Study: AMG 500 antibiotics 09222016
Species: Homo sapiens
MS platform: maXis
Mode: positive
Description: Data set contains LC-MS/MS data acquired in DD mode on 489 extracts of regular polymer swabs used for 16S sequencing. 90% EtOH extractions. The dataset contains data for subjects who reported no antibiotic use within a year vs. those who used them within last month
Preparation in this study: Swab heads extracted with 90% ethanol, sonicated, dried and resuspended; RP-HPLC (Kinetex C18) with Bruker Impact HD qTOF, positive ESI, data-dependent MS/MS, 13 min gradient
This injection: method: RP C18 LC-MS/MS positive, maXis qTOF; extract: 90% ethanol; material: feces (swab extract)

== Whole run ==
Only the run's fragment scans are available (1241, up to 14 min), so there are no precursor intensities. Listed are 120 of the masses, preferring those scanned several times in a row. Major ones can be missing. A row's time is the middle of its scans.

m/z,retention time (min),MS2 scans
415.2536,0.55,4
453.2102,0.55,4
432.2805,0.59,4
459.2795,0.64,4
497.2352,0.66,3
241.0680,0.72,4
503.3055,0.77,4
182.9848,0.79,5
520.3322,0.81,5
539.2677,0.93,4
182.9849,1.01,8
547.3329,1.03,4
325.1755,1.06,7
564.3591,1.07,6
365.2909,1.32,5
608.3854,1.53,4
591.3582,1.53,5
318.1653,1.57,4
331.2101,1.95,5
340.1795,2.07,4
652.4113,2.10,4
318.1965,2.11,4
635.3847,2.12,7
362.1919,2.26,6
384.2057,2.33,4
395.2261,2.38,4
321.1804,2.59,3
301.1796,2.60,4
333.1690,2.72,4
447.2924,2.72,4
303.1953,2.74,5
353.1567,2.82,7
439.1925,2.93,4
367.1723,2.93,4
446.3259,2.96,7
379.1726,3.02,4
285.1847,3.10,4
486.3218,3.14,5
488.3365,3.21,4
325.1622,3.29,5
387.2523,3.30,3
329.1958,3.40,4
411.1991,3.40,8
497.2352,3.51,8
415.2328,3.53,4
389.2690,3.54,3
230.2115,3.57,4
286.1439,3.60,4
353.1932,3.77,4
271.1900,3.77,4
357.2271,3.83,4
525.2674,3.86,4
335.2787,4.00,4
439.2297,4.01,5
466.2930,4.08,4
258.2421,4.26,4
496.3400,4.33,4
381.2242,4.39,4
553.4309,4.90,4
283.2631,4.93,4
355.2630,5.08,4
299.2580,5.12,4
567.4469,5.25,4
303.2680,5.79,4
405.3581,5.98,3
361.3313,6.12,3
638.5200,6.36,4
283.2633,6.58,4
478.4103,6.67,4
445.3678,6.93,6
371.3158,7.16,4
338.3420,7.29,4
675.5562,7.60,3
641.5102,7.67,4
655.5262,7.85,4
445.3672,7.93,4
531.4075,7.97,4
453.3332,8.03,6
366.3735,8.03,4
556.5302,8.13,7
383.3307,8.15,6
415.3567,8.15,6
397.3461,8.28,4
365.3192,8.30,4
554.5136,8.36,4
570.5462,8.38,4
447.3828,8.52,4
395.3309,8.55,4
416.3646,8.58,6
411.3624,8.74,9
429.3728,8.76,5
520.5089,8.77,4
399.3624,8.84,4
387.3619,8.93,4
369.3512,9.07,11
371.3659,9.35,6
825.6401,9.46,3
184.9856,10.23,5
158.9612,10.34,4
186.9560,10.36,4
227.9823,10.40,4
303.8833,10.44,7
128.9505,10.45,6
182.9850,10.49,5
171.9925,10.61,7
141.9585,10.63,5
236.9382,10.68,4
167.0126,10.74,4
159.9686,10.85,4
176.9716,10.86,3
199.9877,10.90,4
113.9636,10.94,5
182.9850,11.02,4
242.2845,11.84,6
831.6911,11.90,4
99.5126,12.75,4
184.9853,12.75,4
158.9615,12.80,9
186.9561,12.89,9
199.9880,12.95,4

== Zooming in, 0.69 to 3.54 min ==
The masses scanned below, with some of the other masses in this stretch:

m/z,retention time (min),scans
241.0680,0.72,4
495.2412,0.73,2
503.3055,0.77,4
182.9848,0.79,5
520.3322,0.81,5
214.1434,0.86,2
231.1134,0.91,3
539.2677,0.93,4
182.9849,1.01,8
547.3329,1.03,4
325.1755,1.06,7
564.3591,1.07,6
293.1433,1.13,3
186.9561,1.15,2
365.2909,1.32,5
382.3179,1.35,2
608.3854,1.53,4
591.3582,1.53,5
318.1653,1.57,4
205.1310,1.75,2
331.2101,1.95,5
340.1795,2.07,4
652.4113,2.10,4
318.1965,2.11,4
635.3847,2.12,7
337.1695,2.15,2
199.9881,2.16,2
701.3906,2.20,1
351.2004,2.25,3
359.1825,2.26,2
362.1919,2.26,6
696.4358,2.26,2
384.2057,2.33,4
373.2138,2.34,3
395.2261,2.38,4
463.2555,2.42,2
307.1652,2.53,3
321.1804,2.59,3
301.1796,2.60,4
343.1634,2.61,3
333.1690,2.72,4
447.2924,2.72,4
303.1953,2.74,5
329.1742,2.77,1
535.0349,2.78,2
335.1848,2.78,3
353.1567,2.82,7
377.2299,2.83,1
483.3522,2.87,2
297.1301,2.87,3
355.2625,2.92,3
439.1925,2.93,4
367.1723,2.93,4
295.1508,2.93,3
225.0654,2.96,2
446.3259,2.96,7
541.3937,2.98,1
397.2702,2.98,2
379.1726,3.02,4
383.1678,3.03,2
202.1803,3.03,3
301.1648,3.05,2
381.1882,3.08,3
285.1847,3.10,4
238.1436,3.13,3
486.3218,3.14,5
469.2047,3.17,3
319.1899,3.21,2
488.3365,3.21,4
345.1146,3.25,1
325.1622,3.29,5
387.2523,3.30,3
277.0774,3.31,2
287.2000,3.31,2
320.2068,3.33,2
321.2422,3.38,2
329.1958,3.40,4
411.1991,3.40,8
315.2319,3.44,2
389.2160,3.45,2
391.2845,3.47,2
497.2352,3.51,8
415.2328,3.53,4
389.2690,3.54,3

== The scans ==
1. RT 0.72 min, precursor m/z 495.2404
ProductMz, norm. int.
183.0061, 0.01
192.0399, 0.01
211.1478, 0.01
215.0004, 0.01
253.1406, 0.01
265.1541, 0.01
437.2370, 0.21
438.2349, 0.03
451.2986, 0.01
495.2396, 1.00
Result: Tentative composition C20H40NaO12+. Estimated probability 0.57.
Annotated peaks:
m/z 495.2396 C20H40NaO12+ (precursor)
m/z 253.1406 C12H22NaO4+
m/z 211.1478 C16H19+

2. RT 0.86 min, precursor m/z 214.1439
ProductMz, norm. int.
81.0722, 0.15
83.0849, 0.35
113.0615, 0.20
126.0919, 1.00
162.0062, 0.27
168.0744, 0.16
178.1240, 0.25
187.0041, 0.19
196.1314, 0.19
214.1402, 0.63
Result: Losses from the precursor: 2 H2O to 178.1240. By mass alone: 126.0919 C7H12NO+, 83.0849 C6H11+. Candidate ion formulas, none certain: C11H20NO3+, score 0.43.

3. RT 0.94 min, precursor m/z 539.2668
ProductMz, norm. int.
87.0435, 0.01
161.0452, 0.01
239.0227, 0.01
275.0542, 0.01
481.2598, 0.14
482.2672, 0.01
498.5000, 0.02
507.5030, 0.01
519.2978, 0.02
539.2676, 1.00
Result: By mass alone: 87.0435 C4H7O2+.

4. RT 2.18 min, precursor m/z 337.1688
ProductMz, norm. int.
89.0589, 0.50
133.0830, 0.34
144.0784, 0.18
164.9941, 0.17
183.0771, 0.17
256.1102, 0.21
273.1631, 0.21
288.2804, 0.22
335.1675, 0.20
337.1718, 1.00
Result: By mass alone: 89.0589 C4H9O2+. Often a marker: 89.0589 (polyethylene glycol unit); isomers are possible.

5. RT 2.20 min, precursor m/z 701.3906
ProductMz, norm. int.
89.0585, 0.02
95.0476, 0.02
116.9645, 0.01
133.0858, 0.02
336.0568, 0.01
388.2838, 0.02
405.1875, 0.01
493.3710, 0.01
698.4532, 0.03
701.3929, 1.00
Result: The ion is C30H62NaO16+. This ion alone may not settle the call.

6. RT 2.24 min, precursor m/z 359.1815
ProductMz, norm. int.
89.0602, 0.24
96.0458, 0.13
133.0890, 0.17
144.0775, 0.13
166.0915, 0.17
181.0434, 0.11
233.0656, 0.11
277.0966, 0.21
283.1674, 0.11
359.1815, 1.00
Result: By mass alone: 89.0602 C4H9O2+. Often a marker: 89.0602 (polyethylene glycol unit); isomers are possible.

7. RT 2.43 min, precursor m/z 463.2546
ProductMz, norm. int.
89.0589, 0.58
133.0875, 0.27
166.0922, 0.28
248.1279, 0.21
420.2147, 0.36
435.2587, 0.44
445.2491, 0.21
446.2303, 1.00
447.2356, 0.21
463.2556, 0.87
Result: Tentative composition C23H35N4O6+. Estimated probability 0.79.
Annotated peaks:
m/z 463.2556 C23H35N4O6+ (precursor)
m/z 446.2303 C23H32N3O6+
m/z 435.2587 C22H35N4O5+
m/z 420.2147 C21H30N3O6+
m/z 248.1279 C14H18NO3+

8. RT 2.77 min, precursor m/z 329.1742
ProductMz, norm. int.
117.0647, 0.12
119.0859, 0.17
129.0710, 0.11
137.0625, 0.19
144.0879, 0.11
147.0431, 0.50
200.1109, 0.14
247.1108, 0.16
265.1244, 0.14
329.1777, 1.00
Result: By mass alone: 119.0859 C9H11+.

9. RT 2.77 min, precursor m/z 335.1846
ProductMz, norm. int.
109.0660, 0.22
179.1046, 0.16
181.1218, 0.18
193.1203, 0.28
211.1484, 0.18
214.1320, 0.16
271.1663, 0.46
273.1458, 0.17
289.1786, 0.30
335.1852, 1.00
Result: Tentative composition C19H27O5+.

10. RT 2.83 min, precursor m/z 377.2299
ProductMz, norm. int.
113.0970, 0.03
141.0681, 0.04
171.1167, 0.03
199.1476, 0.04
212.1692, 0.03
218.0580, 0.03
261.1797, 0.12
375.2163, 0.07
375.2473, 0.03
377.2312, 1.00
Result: Tentative composition C22H33O5+. This scan alone may not settle the call.

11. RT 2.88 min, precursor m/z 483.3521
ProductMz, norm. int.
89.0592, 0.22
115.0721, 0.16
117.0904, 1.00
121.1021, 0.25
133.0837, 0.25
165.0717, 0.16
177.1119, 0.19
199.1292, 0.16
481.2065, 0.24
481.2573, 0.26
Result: [M+H]+ of C24H50O9; best candidate, uncertain: PPG (8), CC(O)COC(C)COC(C)COC(C)COC(C)COC(C)COC(C)COC(C)CO.

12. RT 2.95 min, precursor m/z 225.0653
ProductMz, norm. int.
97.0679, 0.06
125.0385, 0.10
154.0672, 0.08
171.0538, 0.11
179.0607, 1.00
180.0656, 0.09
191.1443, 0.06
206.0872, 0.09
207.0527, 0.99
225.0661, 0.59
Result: [M+H]+ of C13H8N2O2, probably phenazine-1-carboxylic acid, O=C(O)c1cccc2nc3ccccc3nc12. This scan alone may not settle the call. Estimated probability 0.89.
Ranked candidates for C13H8N2O2 [M+H]+:
phenazine-1-carboxylic acid, O=C(O)c1cccc2nc3ccccc3nc12, p=0.89
not listed, p=0.11
Annotated peaks:
m/z 225.0661 C13H9N2O2+ (precursor)
m/z 179.0607 C12H7N2+

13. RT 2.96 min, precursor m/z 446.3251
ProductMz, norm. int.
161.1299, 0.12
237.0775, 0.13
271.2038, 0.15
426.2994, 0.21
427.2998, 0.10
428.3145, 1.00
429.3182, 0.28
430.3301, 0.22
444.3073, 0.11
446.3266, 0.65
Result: The ion is C27H44NO4+.

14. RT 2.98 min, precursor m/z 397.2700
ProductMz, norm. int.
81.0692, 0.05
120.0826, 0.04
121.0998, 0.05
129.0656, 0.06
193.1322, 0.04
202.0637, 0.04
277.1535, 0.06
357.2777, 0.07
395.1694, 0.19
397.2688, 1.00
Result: By mass alone: 129.0656 C5H9N2O2+, 81.0692 C6H9+.

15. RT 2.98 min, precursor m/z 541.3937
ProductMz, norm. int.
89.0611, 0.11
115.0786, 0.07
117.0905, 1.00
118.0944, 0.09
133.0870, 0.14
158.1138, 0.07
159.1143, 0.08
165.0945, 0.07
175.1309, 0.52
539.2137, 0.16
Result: [M+H]+ of C27H56O10, probably PPG (9), CC(O)COC(C)COC(C)COC(C)COC(C)COC(C)COC(C)COC(C)COC(C)CO. Estimated probability 0.83. Likely class: Organooxygen compounds.
Ranked candidates for C27H56O10 [M+H]+:
PPG (9), CC(O)COC(C)COC(C)COC(C)COC(C)COC(C)COC(C)COC(C)COC(C)CO, p=0.83
not listed, p=0.17
Annotated peaks:
m/z 117.0905 C6H13O2+

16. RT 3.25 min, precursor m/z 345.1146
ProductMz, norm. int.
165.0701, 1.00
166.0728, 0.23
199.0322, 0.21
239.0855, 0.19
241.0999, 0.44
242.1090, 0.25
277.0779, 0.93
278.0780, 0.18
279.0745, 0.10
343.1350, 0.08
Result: [M+H]+ of C22H17ClN2, probably clotrimazole, Clc1ccccc1C(c1ccccc1)(c1ccccc1)n1ccnc1. Estimated probability 0.83.
Ranked candidates for C22H17ClN2 [M+H]+:
clotrimazole, Clc1ccccc1C(c1ccccc1)(c1ccccc1)n1ccnc1, p=0.83
TRA, Clc1ccccc1C(c1ccccc1)(c1ccccc1)n1cccn1, p=0.09
not listed, p=0.08
Annotated peaks:
m/z 277.0779 C19H14Cl+ (*C(c1ccccc1)(c1ccccc1)c1ccccc1Cl)
m/z 242.1090 C19H14+•
m/z 241.0999 C19H13+
m/z 239.0855 C19H11+
m/z 165.0701 C13H9+

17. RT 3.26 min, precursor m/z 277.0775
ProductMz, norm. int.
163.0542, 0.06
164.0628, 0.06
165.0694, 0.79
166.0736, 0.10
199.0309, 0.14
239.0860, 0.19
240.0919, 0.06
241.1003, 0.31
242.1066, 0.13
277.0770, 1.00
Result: [M+H-H2O]+ of C19H15ClO, probably (2-Chlorophenyl)diphenylmethanol, OC(c1ccccc1)(c1ccccc1)c1ccccc1Cl. Estimated probability 0.75.
Ranked candidates for C19H15ClO [M+H-H2O]+:
(2-Chlorophenyl)diphenylmethanol, OC(c1ccccc1)(c1ccccc1)c1ccccc1Cl, p=0.75
not listed, p=0.25
Annotated peaks:
m/z 277.0770 C19H14Cl+ (precursor)
m/z 241.1003 C19H13+
m/z 199.0309 C13H8Cl+
m/z 165.0694 C13H9+
m/z 163.0542 C13H7+

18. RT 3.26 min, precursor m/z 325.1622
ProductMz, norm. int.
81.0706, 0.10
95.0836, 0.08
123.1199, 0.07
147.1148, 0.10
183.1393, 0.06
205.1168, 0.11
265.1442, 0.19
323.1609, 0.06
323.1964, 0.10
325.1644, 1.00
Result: By mass alone: 81.0706 C6H9+.

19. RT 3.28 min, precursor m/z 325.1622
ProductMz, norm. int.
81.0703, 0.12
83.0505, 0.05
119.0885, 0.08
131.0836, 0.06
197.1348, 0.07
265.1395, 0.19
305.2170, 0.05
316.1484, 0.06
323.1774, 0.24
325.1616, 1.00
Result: Tentative composition C15H26NaO6+.

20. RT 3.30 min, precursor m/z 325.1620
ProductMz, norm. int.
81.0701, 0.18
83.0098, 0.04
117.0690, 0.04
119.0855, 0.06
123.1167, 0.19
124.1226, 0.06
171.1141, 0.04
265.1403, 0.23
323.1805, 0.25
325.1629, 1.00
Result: Ion C15H26NaO6+, likely [M+Na]+ of C15H26O6; structure open. Estimated probability 0.91.
Ranked candidates for C15H26O6 [M+Na]+:
2,2-bis(acetyloxymethyl)heptyl acetate, CCCCCC(COC(C)=O)(COC(C)=O)COC(C)=O, p=0.08
(3,6-diacetyloxy-2,4-dimethylheptyl) acetate, CC(=O)OCC(C)C(OC(C)=O)C(C)CC(C)OC(C)=O, p=0.08
not listed, p=0.84
Annotated peaks:
m/z 325.1629 C15H26NaO6+ (precursor)
m/z 265.1403 C13H22NaO4+
m/z 123.1167 C9H15+
m/z 119.0855 C9H11+
m/z 117.0690 C9H9+
m/z 83.0098 C2H4NaO2+
m/z 81.0701 C6H9+

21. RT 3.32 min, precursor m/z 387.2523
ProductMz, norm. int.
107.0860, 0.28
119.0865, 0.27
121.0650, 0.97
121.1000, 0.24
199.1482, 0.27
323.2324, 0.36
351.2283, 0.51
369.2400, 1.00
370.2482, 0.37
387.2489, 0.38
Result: The ion is C24H35O4+.

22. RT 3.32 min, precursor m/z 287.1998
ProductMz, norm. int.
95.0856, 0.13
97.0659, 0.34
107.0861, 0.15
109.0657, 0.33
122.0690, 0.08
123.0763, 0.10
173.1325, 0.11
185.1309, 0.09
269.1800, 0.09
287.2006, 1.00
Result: The ion is C19H27O2+.

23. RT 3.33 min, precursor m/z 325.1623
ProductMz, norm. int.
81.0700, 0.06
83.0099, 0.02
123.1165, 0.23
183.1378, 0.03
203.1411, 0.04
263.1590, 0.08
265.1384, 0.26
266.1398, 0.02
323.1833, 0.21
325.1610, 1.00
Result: Ion C15H26NaO6+, likely [M+Na]+ of C15H26O6; structure open.

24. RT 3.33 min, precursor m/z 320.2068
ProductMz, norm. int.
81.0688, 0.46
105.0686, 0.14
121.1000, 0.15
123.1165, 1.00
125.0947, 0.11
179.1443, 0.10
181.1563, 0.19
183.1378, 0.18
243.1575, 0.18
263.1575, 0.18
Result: Elutes with scan 20, and the two masses fit one molecule, C15H26O6, as [M+Na]+ there and [M+NH4]+ here. So this ion is probably C15H30NO6+.
Annotated peaks:
m/z 243.1575 C13H23O4+
m/z 183.1378 C11H19O2+
m/z 123.1165 C9H15+

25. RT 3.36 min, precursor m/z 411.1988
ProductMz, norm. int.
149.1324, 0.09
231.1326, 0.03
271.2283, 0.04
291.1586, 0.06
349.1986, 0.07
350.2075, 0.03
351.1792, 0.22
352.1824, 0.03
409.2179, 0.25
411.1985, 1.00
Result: Ion C19H32NaO8+, likely [M+Na]+ of C19H32O8; structure open. Estimated probability 0.84.
Annotated peaks:
m/z 411.1985 C19H32NaO8+ (precursor)
m/z 349.1986 C18H30NaO5+
m/z 291.1586 C17H23O4+
m/z 271.2283 C16H31O3+
m/z 149.1324 C11H17+

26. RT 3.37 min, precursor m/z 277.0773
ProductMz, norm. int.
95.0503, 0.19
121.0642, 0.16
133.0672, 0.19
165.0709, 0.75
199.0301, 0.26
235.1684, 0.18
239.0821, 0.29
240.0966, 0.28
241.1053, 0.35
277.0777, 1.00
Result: Tentative composition C19H14Cl+. Much of the strong signal is not assigned to this ion.

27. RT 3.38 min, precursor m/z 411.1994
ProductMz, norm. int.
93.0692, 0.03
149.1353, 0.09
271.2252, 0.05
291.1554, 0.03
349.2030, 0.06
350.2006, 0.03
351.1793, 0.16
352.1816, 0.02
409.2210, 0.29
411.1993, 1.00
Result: Ion C19H32NaO8+, likely [M+Na]+ of C19H32O8; structure open.

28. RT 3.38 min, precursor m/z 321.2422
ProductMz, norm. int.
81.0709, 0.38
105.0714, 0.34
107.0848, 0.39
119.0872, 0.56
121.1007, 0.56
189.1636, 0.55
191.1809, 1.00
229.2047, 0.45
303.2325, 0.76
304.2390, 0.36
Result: The ion is C20H33O3+.

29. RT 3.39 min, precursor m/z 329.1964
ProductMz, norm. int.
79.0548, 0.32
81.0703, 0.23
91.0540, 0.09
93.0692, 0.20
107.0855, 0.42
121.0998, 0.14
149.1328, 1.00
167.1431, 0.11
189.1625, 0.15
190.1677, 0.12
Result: Tentative composition C17H29O6+. Estimated probability 0.59.
Annotated peaks:
m/z 167.1431 C11H19O+
m/z 149.1328 C11H17+
m/z 107.0855 C8H11+
m/z 93.0692 C7H9+
m/z 91.0540 C7H7+
m/z 81.0703 C6H9+
m/z 79.0548 C6H7+

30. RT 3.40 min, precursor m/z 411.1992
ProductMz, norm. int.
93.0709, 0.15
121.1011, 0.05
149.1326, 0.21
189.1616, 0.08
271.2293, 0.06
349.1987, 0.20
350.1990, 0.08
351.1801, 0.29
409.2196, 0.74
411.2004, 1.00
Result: Ion C19H32NaO8+, likely [M+Na]+ of C19H32O8; structure open.

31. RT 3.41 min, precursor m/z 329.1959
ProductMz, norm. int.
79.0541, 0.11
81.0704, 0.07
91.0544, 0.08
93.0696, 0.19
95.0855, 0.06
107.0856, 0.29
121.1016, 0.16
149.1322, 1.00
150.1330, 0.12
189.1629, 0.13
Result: Ion C17H29O6+, likely [M+H]+ of C17H28O6; structure open. Estimated probability 0.87. Likely class: Carboxylic acids and derivatives.
Annotated peaks:
m/z 189.1629 C14H21+
m/z 149.1322 C11H17+
m/z 121.1016 C9H13+
m/z 107.0856 C8H11+
m/z 95.0855 C7H11+
m/z 93.0696 C7H9+
m/z 91.0544 C7H7+
m/z 81.0704 C6H9+
m/z 79.0541 C6H7+

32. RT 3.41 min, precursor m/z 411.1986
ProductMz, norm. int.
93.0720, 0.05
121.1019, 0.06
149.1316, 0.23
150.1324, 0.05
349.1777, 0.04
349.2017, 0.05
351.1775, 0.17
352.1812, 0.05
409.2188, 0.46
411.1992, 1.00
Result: The ion is C19H32NaO8+. This scan alone may not settle the call.

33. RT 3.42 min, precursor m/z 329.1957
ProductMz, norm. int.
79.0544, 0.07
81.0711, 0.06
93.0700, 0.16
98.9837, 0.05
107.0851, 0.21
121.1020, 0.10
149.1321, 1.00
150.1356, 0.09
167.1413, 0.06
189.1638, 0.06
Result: Ion C17H29O6+, likely [M+H]+ of C17H28O6; structure open. Estimated probability 0.89.
Annotated peaks:
m/z 189.1638 C14H21+
m/z 149.1321 C11H17+
m/z 121.1020 C9H13+
m/z 107.0851 C8H11+
m/z 93.0700 C7H9+
m/z 79.0544 C6H7+

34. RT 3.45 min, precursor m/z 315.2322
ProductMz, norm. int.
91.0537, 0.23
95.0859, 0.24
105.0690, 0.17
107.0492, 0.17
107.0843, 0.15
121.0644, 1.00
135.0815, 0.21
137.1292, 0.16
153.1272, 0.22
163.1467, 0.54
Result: Ion C21H31O2+, likely [M+H]+ of C21H30O2; structure open. Estimated probability 0.78.
Ranked candidates for C21H30O2 [M+H]+:
CC1CC2C3CCC4=CC(=O)C=CC4(C)C3CCC2(C)C1(C)O, p=0.17
CCC1(O)CCC2C3CCC4=CC(=O)C=CC4(C)C3CCC21C, p=0.11
CCC1CCC2C3CCC4=CC(=O)C=CC4(C)C3C(O)CC12C, p=0.06
17beta-Hydroxy-7alpha,17-dimethylandrosta-1,4-dien-3-one, CC1CC2=CC(=O)C=CC2(C)C2CCC3(C)C(CCC3(C)O)C12, p=0.03
CC12C=CC(=O)C=C1CCC1C2C(O)CC2(C)C1CCC2(C)C, p=0.03
not listed, p=0.60
Annotated peaks:
m/z 153.1272 C10H17O+
m/z 121.0644 C8H9O+
m/z 107.0492 C7H7O+
m/z 105.0690 C8H9+
m/z 95.0859 C7H11+
m/z 91.0537 C7H7+

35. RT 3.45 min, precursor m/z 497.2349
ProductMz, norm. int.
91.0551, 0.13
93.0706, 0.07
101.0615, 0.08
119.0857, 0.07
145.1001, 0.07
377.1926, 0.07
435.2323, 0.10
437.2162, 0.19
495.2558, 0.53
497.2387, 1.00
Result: Losses from the precursor: C2H4O2 to 437.2162. By mass alone: 119.0857 C9H11+, 93.0706 C7H9+, 91.0551 C7H7+. Often a marker: 91.0551 (benzyl or tropylium); isomers are possible.

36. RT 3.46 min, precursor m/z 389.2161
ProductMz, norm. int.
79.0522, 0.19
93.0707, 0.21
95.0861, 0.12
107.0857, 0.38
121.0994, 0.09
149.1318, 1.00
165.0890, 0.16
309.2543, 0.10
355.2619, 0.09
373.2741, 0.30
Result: Appears at about the same time as scan 25, and together they fit one molecule, C19H32O8, as [M+Na]+ there and [M+H]+ here. That would make the ion C19H33O8+.
Ranked candidates for C19H32O8 [M+H]+:
Rehmaionoside C, CC(=O)C=CC1(O)C(C)(C)CCCC1(C)OC1OC(CO)C(O)C(O)C1O, p=0.14
Dihydroroseoside, CC(C=CC1(O)C(C)CC(=O)CC1(C)C)OC1OC(CO)C(O)C(O)C1O, p=0.10
CC(=O)C=CC1C(C)C(OC2OC(CO)C(O)C(O)C2O)C(O)CC1(C)C, p=0.10
not listed, p=0.66
Annotated peaks:
m/z 149.1318 C11H17+
m/z 107.0857 C8H11+
m/z 95.0861 C7H11+
m/z 93.0707 C7H9+

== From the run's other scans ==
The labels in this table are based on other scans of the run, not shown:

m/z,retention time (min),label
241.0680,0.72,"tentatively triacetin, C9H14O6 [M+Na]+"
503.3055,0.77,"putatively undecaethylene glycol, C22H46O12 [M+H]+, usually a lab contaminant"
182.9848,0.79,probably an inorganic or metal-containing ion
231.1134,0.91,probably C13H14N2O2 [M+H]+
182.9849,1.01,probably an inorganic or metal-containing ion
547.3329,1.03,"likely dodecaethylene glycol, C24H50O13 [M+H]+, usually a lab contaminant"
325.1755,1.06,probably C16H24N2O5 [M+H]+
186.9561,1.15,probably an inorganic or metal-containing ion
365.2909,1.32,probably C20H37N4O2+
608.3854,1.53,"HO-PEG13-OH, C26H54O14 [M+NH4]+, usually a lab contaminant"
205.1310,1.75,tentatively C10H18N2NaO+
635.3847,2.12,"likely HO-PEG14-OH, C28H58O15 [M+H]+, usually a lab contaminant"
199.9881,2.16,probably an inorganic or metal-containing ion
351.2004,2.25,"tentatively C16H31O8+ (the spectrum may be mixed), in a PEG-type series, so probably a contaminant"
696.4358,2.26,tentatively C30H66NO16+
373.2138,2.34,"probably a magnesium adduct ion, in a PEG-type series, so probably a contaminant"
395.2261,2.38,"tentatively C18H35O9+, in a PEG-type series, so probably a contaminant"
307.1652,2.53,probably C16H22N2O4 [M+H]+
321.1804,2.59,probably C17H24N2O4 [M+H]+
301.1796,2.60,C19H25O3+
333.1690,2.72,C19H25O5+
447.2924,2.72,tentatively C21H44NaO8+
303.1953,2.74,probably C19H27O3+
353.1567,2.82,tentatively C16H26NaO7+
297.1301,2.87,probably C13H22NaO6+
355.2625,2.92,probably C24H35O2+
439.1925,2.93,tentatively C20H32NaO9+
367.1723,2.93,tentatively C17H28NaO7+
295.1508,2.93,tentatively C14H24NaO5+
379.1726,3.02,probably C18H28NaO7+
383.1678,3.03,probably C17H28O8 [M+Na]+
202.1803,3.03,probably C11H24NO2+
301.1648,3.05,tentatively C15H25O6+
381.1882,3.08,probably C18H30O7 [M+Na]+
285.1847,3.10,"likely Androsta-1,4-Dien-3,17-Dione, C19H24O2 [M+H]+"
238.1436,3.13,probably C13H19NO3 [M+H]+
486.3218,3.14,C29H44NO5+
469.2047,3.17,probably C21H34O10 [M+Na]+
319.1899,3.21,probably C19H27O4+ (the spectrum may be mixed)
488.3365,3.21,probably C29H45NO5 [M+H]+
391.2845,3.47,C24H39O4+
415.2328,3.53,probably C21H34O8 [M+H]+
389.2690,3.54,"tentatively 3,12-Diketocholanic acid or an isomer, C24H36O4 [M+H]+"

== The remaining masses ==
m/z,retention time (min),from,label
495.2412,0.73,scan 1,tentatively C20H40NaO12+
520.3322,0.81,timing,"probably [M+NH4]+ of the molecule that gives 503.3055 (putatively undecaethylene glycol), usually a lab contaminant"
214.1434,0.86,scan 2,no label
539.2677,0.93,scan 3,no label
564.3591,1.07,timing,"probably [M+NH4]+ of the molecule that gives 547.3329 (likely dodecaethylene glycol), usually a lab contaminant"
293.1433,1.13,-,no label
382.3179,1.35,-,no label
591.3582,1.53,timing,"probably [M+H]+ of the molecule that gives 608.3854 (HO-PEG13-OH), usually a lab contaminant"
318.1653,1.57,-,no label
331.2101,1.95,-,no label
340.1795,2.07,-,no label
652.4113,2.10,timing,"probably [M+NH4]+ of the molecule that gives 635.3847 (likely HO-PEG14-OH), usually a lab contaminant"
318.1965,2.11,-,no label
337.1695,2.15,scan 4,no label
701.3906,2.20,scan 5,probably C30H62NaO16+
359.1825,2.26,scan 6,no label
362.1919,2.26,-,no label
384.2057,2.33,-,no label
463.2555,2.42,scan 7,tentatively C23H35N4O6+
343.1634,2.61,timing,probably [M+Na]+ of the molecule that gives 321.1804 (C17H24N2O4)
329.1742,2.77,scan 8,no label
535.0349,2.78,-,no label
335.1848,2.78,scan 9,tentatively C19H27O5+
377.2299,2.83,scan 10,tentatively C22H33O5+
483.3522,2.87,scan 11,"tentatively PPG (8), C24H50O9 [M+H]+, usually a lab contaminant"
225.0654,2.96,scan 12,"likely phenazine-1-carboxylic acid, C13H8N2O2 [M+H]+"
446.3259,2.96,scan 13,probably C27H44NO4+
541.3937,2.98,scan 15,"likely PPG (9), C27H56O10 [M+H]+, usually a lab contaminant"
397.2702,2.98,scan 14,no label
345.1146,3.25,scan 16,"likely clotrimazole, C22H17ClN2 [M+H]+"
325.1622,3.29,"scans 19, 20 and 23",probably C15H26O6 [M+Na]+
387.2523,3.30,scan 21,probably C24H35O4+
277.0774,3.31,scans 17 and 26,"likely (2-Chlorophenyl)diphenylmethanol, C19H15ClO [M+H-H2O]+"
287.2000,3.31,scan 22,probably C19H27O2+
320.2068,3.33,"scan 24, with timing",probably [M+NH4]+ of the molecule that gives 325.1622 (C15H26O6)
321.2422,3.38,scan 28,probably C20H33O3+
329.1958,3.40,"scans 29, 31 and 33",probably C17H28O6 [M+H]+
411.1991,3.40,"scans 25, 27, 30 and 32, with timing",probably [M+Na]+ of the molecule that gives 389.2160 (C19H32O8)
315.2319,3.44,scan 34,probably C21H30O2 [M+H]+
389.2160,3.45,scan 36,probably C19H32O8 [M+H]+
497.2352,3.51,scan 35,no label

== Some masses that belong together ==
- At 0.77 min, 2 masses probably come from one molecule, putatively undecaethylene glycol (C22H46O12), usually a lab contaminant: 503.3055 [M+H]+ and 520.3322 [M+NH4]+.
- At 1.03 min, 2 masses probably come from one molecule, likely dodecaethylene glycol (C24H50O13), usually a lab contaminant: 547.3329 [M+H]+ and 564.3591 [M+NH4]+.
- At 1.53 min, 2 masses probably come from one molecule, HO-PEG13-OH (C26H54O14), usually a lab contaminant: 608.3854 [M+NH4]+ and 591.3582 [M+H]+.
- At 2.12 min, 2 masses probably come from one molecule, likely HO-PEG14-OH (C28H58O15), usually a lab contaminant: 635.3847 [M+H]+ and 652.4113 [M+NH4]+.
- At 2.59 min, 2 masses probably come from one molecule, C17H24N2O4: 321.1804 [M+H]+ and 343.1634 [M+Na]+.
- At 3.29 min, 2 masses probably come from one molecule, C15H26O6: 325.1622 [M+Na]+ and 320.2068 [M+NH4]+.
- At 3.45 min, 2 masses probably come from one molecule, C19H32O8: 389.2160 [M+H]+ and 411.1991 [M+Na]+.